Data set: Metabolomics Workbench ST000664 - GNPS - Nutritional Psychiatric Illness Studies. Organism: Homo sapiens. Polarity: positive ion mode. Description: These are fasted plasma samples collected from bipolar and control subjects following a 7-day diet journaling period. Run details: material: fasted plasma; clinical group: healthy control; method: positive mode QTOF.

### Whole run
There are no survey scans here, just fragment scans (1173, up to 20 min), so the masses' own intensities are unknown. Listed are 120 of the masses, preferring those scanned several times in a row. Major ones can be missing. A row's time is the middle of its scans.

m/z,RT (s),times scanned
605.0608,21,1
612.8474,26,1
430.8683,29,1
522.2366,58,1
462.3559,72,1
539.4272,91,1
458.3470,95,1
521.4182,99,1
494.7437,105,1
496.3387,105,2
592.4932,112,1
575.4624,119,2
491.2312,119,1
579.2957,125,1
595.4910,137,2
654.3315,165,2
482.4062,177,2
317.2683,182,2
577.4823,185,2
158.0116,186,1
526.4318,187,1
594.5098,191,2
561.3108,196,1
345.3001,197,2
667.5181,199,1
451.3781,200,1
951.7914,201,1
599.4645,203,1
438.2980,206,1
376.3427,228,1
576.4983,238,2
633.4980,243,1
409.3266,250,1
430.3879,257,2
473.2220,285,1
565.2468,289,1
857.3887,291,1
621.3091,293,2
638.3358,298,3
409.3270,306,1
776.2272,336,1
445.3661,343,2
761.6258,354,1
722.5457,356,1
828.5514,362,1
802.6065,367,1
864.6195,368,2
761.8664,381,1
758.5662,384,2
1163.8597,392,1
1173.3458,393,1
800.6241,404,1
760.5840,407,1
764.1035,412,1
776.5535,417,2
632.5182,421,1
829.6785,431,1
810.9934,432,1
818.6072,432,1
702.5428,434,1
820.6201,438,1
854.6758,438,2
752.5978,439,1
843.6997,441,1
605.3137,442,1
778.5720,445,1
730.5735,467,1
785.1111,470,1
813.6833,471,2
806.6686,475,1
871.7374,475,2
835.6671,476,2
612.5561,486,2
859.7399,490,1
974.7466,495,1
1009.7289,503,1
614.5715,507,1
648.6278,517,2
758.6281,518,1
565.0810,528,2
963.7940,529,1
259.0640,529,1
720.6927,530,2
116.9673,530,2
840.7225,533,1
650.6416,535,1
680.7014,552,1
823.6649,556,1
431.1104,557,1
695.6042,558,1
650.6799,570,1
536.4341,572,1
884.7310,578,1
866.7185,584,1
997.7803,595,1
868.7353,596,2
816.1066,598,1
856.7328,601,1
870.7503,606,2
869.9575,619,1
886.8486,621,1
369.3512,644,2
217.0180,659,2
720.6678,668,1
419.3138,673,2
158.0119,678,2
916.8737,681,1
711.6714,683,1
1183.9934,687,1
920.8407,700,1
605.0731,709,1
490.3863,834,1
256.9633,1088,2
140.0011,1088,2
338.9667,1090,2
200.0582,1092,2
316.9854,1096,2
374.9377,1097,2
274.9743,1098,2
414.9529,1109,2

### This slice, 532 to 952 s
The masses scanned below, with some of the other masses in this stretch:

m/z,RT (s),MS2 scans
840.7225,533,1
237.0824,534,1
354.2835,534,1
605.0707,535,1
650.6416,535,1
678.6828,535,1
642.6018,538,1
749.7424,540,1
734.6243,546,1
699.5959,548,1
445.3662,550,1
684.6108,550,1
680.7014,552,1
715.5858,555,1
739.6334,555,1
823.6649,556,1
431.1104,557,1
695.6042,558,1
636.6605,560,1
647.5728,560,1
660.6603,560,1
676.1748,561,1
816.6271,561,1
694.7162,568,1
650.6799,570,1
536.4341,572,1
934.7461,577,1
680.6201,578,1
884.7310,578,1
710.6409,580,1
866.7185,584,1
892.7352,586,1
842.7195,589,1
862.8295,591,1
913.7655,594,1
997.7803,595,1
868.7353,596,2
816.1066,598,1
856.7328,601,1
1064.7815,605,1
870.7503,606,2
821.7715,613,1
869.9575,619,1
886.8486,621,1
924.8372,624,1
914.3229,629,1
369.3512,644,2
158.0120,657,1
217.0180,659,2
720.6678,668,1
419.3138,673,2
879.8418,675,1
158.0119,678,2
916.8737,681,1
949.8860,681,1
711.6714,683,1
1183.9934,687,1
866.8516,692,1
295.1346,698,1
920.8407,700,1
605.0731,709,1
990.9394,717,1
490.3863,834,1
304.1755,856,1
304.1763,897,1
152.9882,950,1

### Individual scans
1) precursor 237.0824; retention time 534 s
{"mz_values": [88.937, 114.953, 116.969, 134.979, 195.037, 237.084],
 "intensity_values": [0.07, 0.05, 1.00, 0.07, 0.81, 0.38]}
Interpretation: Likely inorganic or metal-containing ion.

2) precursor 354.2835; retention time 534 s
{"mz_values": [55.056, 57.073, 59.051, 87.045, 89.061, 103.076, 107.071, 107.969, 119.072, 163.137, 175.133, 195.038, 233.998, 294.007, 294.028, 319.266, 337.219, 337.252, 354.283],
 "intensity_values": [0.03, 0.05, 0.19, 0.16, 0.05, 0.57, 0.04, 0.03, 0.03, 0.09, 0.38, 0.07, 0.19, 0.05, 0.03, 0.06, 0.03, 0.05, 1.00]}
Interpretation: Ion C17H40NO6+, likely [M+NH4]+ of C17H36O6; structure open. A better scan would help confirm this.
Assigned peaks: 87.045: C4H7O2+ | 103.076: C5H11O2+ | 107.071: C4H11O3+ | 175.133: C9H19O3+ | 354.283: C17H40NO6+ precursor
Chance of each structure for C17H36O6 [M+NH4]+: CCCCOCCOCCOCOCCOCCOCCCC (0.15) | something else (0.85)

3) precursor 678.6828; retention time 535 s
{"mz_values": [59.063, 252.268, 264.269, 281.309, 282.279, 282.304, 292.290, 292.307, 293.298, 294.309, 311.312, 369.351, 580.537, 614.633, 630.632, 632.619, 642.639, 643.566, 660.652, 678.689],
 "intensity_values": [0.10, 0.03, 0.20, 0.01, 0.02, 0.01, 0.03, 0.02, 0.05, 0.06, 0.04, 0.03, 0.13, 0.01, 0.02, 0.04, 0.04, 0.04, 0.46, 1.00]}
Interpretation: Likely inorganic or metal-containing ion. A better scan would help confirm this.

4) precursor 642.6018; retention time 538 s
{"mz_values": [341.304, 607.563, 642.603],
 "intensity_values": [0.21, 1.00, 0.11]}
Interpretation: Ion formula probably C39H80NO5+.
Assigned peaks: 341.304: C21H41O3+ | 607.563: C39H75O4+ loss of H2O + NH3 | 642.603: C39H80NO5+ precursor

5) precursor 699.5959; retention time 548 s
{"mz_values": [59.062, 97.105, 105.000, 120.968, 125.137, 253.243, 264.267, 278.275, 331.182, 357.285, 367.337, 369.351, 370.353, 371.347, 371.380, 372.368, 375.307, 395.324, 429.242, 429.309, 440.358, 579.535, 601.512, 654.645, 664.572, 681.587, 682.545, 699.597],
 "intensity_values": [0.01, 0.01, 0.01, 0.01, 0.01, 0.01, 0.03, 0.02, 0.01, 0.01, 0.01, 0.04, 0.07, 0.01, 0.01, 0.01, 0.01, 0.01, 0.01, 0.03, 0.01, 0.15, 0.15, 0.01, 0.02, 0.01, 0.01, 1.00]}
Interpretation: Likely inorganic or metal-containing ion.

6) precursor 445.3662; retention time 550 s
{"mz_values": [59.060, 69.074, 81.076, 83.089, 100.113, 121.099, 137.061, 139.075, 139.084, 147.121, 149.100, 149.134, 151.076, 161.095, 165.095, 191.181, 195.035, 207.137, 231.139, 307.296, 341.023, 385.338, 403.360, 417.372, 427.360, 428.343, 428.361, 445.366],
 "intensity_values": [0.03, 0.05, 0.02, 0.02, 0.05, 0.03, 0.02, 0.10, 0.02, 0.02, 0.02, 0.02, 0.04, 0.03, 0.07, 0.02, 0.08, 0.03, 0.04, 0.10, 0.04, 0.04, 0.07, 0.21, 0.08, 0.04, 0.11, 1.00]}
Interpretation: Ion formula probably C29H49O3+.

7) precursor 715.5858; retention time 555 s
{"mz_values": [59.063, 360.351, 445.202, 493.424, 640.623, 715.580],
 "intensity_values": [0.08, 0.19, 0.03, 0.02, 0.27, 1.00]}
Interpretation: Ion formula probably C43H80NaO6+. This ion alone may not settle the call.

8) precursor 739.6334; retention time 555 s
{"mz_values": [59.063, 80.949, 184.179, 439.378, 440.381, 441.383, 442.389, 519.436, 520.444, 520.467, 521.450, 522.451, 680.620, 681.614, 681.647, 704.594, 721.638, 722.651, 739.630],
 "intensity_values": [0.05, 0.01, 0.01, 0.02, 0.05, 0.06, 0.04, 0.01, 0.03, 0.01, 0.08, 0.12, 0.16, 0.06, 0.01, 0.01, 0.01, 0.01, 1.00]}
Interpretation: Ion formula probably C47H83N2O4+. This ion alone may not settle the call.
Assigned peaks: 439.378: C27H51O4+ | 441.383: C29H49N2O+ | 442.389: C26H52NO4+ | 521.450: C35H57N2O+ | 522.451: C32H60NO4+ | 680.620: C45H80N2O2+• | 681.614: C46H81O3+ loss of CH2N2O | 704.594: C47H78NO3+ loss of H2O + NH3 | 739.630: C47H83N2O4+ precursor

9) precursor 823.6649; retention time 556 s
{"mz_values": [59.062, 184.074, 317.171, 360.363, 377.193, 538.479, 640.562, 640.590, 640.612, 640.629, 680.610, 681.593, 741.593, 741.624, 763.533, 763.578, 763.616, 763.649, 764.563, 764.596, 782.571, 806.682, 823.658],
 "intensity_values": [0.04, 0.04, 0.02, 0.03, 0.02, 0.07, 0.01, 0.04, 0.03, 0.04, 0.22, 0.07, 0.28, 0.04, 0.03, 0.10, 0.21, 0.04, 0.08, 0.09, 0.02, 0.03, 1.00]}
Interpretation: Ion formula probably C52H88NO6+. What was isolated is the M+1 isotope of that ion.

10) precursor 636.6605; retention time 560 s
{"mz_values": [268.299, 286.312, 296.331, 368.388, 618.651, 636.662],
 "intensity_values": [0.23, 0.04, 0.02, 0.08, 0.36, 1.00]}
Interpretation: [M+H]+ of C42H85NO2; a weak lead is N-[(2S,3R)-3-hydroxyoctadecan-2-yl]tetracosanamide, CCCCCCCCCCCCCCCCCCCCCCCC(=O)NC(C)C(O)CCCCCCCCCCCCCCC or something close to it.
Assigned peaks: 268.299: C18H38N+ | 286.312: C18H40NO+ | 296.331: C20H42N+ | 368.388: C24H50NO+ | 618.651: C42H84NO+ loss of H2O | 636.662: C42H86NO2+ precursor

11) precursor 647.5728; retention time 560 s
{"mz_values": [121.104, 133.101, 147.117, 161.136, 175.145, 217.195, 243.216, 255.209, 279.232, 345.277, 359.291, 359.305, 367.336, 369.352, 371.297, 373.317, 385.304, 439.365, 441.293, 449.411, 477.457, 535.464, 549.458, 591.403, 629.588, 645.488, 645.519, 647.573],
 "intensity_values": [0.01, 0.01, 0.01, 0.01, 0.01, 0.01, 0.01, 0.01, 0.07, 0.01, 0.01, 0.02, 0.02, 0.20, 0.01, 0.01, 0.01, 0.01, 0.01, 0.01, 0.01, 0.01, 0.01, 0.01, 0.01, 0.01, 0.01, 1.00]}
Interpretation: Ion C45H75O2+, likely [M+H]+ of C45H74O2; structure open.
Assigned peaks: 133.101: C10H13+ | 147.117: C11H15+ | 279.232: C18H31O2+ | 367.336: C27H43+ | 369.352: C27H45+ | 647.573: C45H75O2+ precursor

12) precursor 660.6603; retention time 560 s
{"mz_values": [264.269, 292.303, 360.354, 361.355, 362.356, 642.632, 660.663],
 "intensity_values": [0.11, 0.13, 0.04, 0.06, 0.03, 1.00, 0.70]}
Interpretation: A weak lead: Cer 44:1;O2, C44H87NO3, [M+H-H2O]+.
Assigned peaks: 264.269: C18H34N+ | 642.632: C44H82O2+• | 660.663: C44H86NO2+ precursor

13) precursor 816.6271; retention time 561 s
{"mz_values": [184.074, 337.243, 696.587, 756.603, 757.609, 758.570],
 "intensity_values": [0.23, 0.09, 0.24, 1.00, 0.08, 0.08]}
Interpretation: Ion formula probably C47H88NNaO6P+. This ion alone may not settle the call.
Assigned peaks: 756.603: C45H84NNaO4P+ loss of C2H4O2

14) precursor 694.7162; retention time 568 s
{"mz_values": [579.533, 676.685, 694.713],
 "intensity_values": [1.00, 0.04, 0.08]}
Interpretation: Likely inorganic or metal-containing ion.

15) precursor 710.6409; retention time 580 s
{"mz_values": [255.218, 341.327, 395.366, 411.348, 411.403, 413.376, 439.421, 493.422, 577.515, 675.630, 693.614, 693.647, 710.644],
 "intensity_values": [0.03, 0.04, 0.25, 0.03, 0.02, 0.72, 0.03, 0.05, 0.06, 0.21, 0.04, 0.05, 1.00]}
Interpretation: Ion formula probably C47H84NO3+.
Assigned peaks: 395.366: C29H47+ | 413.376: C29H49O+ | 675.630: C47H81NO+• | 710.644: C47H84NO3+ precursor

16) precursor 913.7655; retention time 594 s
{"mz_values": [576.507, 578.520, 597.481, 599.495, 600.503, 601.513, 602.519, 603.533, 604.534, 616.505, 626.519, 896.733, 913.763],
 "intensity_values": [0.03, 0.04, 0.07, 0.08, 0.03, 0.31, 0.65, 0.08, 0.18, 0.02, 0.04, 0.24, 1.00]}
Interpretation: Ion formula probably C57H102NO7+. What was isolated is the M+1 isotope of that ion.

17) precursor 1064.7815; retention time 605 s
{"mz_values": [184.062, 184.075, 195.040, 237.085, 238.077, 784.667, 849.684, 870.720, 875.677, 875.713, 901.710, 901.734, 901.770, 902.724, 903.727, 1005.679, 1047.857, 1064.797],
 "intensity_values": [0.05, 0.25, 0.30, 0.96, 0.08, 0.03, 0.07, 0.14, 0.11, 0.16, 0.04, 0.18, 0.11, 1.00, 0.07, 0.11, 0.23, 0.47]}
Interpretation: Ion formula probably C66H107NNaO8+. This ion alone may not settle the call.
Assigned peaks: 184.075: C12H10NO+ | 1064.797: C66H107NNaO8+ precursor

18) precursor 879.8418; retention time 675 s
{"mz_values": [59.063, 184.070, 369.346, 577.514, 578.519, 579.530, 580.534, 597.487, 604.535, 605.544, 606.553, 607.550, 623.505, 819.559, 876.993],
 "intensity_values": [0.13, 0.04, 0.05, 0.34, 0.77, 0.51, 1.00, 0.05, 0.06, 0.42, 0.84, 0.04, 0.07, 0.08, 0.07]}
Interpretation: Ion formula probably C55H111N2O5+. This ion alone may not settle the call.

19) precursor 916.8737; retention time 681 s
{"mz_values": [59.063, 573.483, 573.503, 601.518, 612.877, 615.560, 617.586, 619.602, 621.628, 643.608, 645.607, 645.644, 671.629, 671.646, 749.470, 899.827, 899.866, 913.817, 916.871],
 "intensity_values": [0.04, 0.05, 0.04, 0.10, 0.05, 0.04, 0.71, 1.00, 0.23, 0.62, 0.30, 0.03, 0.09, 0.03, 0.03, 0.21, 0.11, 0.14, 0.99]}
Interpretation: Ion formula probably C59H114NO5+.
Assigned peaks: 617.586: C41H77O3+ | 619.602: C41H79O3+ | 645.607: C42H79NO3+• | 899.866: C59H113NO4+• | 916.871: C59H114NO5+ precursor

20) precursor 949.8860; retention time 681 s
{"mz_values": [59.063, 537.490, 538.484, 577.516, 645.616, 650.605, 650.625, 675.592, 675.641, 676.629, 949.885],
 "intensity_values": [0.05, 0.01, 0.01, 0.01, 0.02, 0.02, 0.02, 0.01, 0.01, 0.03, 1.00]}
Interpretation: The ion is C59H117N2O6+. This ion alone may not settle the call.
Assigned peaks: 537.490: C34H65O4+ | 538.484: C33H64NO4+ | 650.605: C41H80NO4+ | 675.641: C43H83N2O3+ | 949.885: C59H117N2O6+ precursor

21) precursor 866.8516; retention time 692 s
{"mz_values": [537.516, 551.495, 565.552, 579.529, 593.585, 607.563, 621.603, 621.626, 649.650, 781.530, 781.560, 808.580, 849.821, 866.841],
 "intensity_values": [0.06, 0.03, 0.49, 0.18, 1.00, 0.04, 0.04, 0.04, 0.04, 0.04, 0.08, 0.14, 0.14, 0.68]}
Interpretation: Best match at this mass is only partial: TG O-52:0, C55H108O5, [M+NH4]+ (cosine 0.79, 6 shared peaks). No confident formula.

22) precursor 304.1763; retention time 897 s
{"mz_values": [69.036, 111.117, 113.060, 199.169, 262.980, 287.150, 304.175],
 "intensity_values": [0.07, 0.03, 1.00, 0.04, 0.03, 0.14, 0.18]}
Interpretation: [M+NH4]+ of C14H22O6, probably C=C(C)C(=O)OCCOCCOCCOC(=O)C(=C)C.
Assigned peaks: 113.060: C6H9O2+ (piece *CCOC(=O)C(=C)C) | 287.150: C14H23O6+ loss of NH3 | 304.175: C14H26NO6+ precursor
Chance of each structure for C14H22O6 [M+NH4]+: C=C(C)C(=O)OCCOCCOCCOC(=O)C(=C)C (0.79) | something else (0.21)

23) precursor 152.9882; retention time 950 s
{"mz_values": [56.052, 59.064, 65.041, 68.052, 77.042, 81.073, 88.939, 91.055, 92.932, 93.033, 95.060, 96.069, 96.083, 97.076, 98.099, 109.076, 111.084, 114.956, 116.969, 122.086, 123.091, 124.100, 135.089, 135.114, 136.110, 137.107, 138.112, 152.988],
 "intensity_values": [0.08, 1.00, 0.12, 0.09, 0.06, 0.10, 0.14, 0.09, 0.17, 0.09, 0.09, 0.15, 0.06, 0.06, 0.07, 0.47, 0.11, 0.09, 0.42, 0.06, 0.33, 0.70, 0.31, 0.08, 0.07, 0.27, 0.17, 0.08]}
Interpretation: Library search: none. No confident formula. Neutral losses: 2 H2O to 116.969.

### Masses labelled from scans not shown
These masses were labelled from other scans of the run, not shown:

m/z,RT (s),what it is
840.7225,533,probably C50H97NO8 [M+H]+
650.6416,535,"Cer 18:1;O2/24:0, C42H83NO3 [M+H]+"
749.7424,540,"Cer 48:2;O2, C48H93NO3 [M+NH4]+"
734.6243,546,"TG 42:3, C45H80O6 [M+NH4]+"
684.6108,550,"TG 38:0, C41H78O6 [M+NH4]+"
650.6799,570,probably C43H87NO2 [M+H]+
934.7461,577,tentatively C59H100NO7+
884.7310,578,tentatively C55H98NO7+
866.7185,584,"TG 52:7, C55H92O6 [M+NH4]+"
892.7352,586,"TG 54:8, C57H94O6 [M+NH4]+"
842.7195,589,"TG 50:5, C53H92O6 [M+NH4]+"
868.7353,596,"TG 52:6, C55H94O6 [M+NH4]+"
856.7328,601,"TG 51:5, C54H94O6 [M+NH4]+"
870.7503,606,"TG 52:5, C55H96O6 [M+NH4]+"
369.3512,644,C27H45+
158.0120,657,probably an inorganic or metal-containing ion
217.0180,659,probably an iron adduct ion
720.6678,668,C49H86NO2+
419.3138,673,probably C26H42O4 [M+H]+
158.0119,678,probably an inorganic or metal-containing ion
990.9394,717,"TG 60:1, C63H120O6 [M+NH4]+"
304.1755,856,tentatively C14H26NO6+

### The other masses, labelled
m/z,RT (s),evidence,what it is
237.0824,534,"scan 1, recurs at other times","probably an inorganic or metal-containing ion (perhaps background, or a peak's tail)"
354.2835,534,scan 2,probably C17H36O6 [M+NH4]+
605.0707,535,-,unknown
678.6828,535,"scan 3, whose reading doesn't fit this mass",unknown
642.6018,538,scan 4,tentatively C39H80NO5+
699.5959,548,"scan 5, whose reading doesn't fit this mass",unknown
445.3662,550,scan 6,tentatively C29H49O3+
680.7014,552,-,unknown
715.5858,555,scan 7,tentatively C43H80NaO6+
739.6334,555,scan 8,tentatively C47H83N2O4+
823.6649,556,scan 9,perhaps an isotope peak of C52H88NO6+
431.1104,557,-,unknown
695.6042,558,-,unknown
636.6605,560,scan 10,"tentatively N-[(2S,3R)-3-hydroxyoctadecan-2-yl]tetracosanamide or an isomer, C42H85NO2 [M+H]+"
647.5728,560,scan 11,probably C45H74O2 [M+H]+
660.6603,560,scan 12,"tentatively Cer 44:1;O2, C44H87NO3 [M+H-H2O]+"
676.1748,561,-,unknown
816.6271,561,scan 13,tentatively C47H88NNaO6P+
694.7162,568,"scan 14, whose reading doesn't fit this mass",unknown
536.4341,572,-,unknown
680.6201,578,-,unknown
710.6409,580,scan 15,tentatively C47H84NO3+
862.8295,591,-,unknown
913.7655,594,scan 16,perhaps an isotope peak of C57H102NO7+
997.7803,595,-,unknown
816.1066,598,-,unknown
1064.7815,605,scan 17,tentatively C66H107NNaO8+
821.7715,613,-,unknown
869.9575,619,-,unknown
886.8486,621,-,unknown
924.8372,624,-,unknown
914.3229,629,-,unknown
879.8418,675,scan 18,tentatively C55H111N2O5+
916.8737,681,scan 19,tentatively C59H114NO5+
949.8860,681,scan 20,probably C59H117N2O6+
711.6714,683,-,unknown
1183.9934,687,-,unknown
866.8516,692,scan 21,unknown
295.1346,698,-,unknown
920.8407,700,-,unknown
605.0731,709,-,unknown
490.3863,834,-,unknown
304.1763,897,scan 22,"likely C=C(C)C(=O)OCCOCCOCCOC(=O)C(=C)C, C14H22O6 [M+NH4]+, usually a lab contaminant"
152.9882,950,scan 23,unknown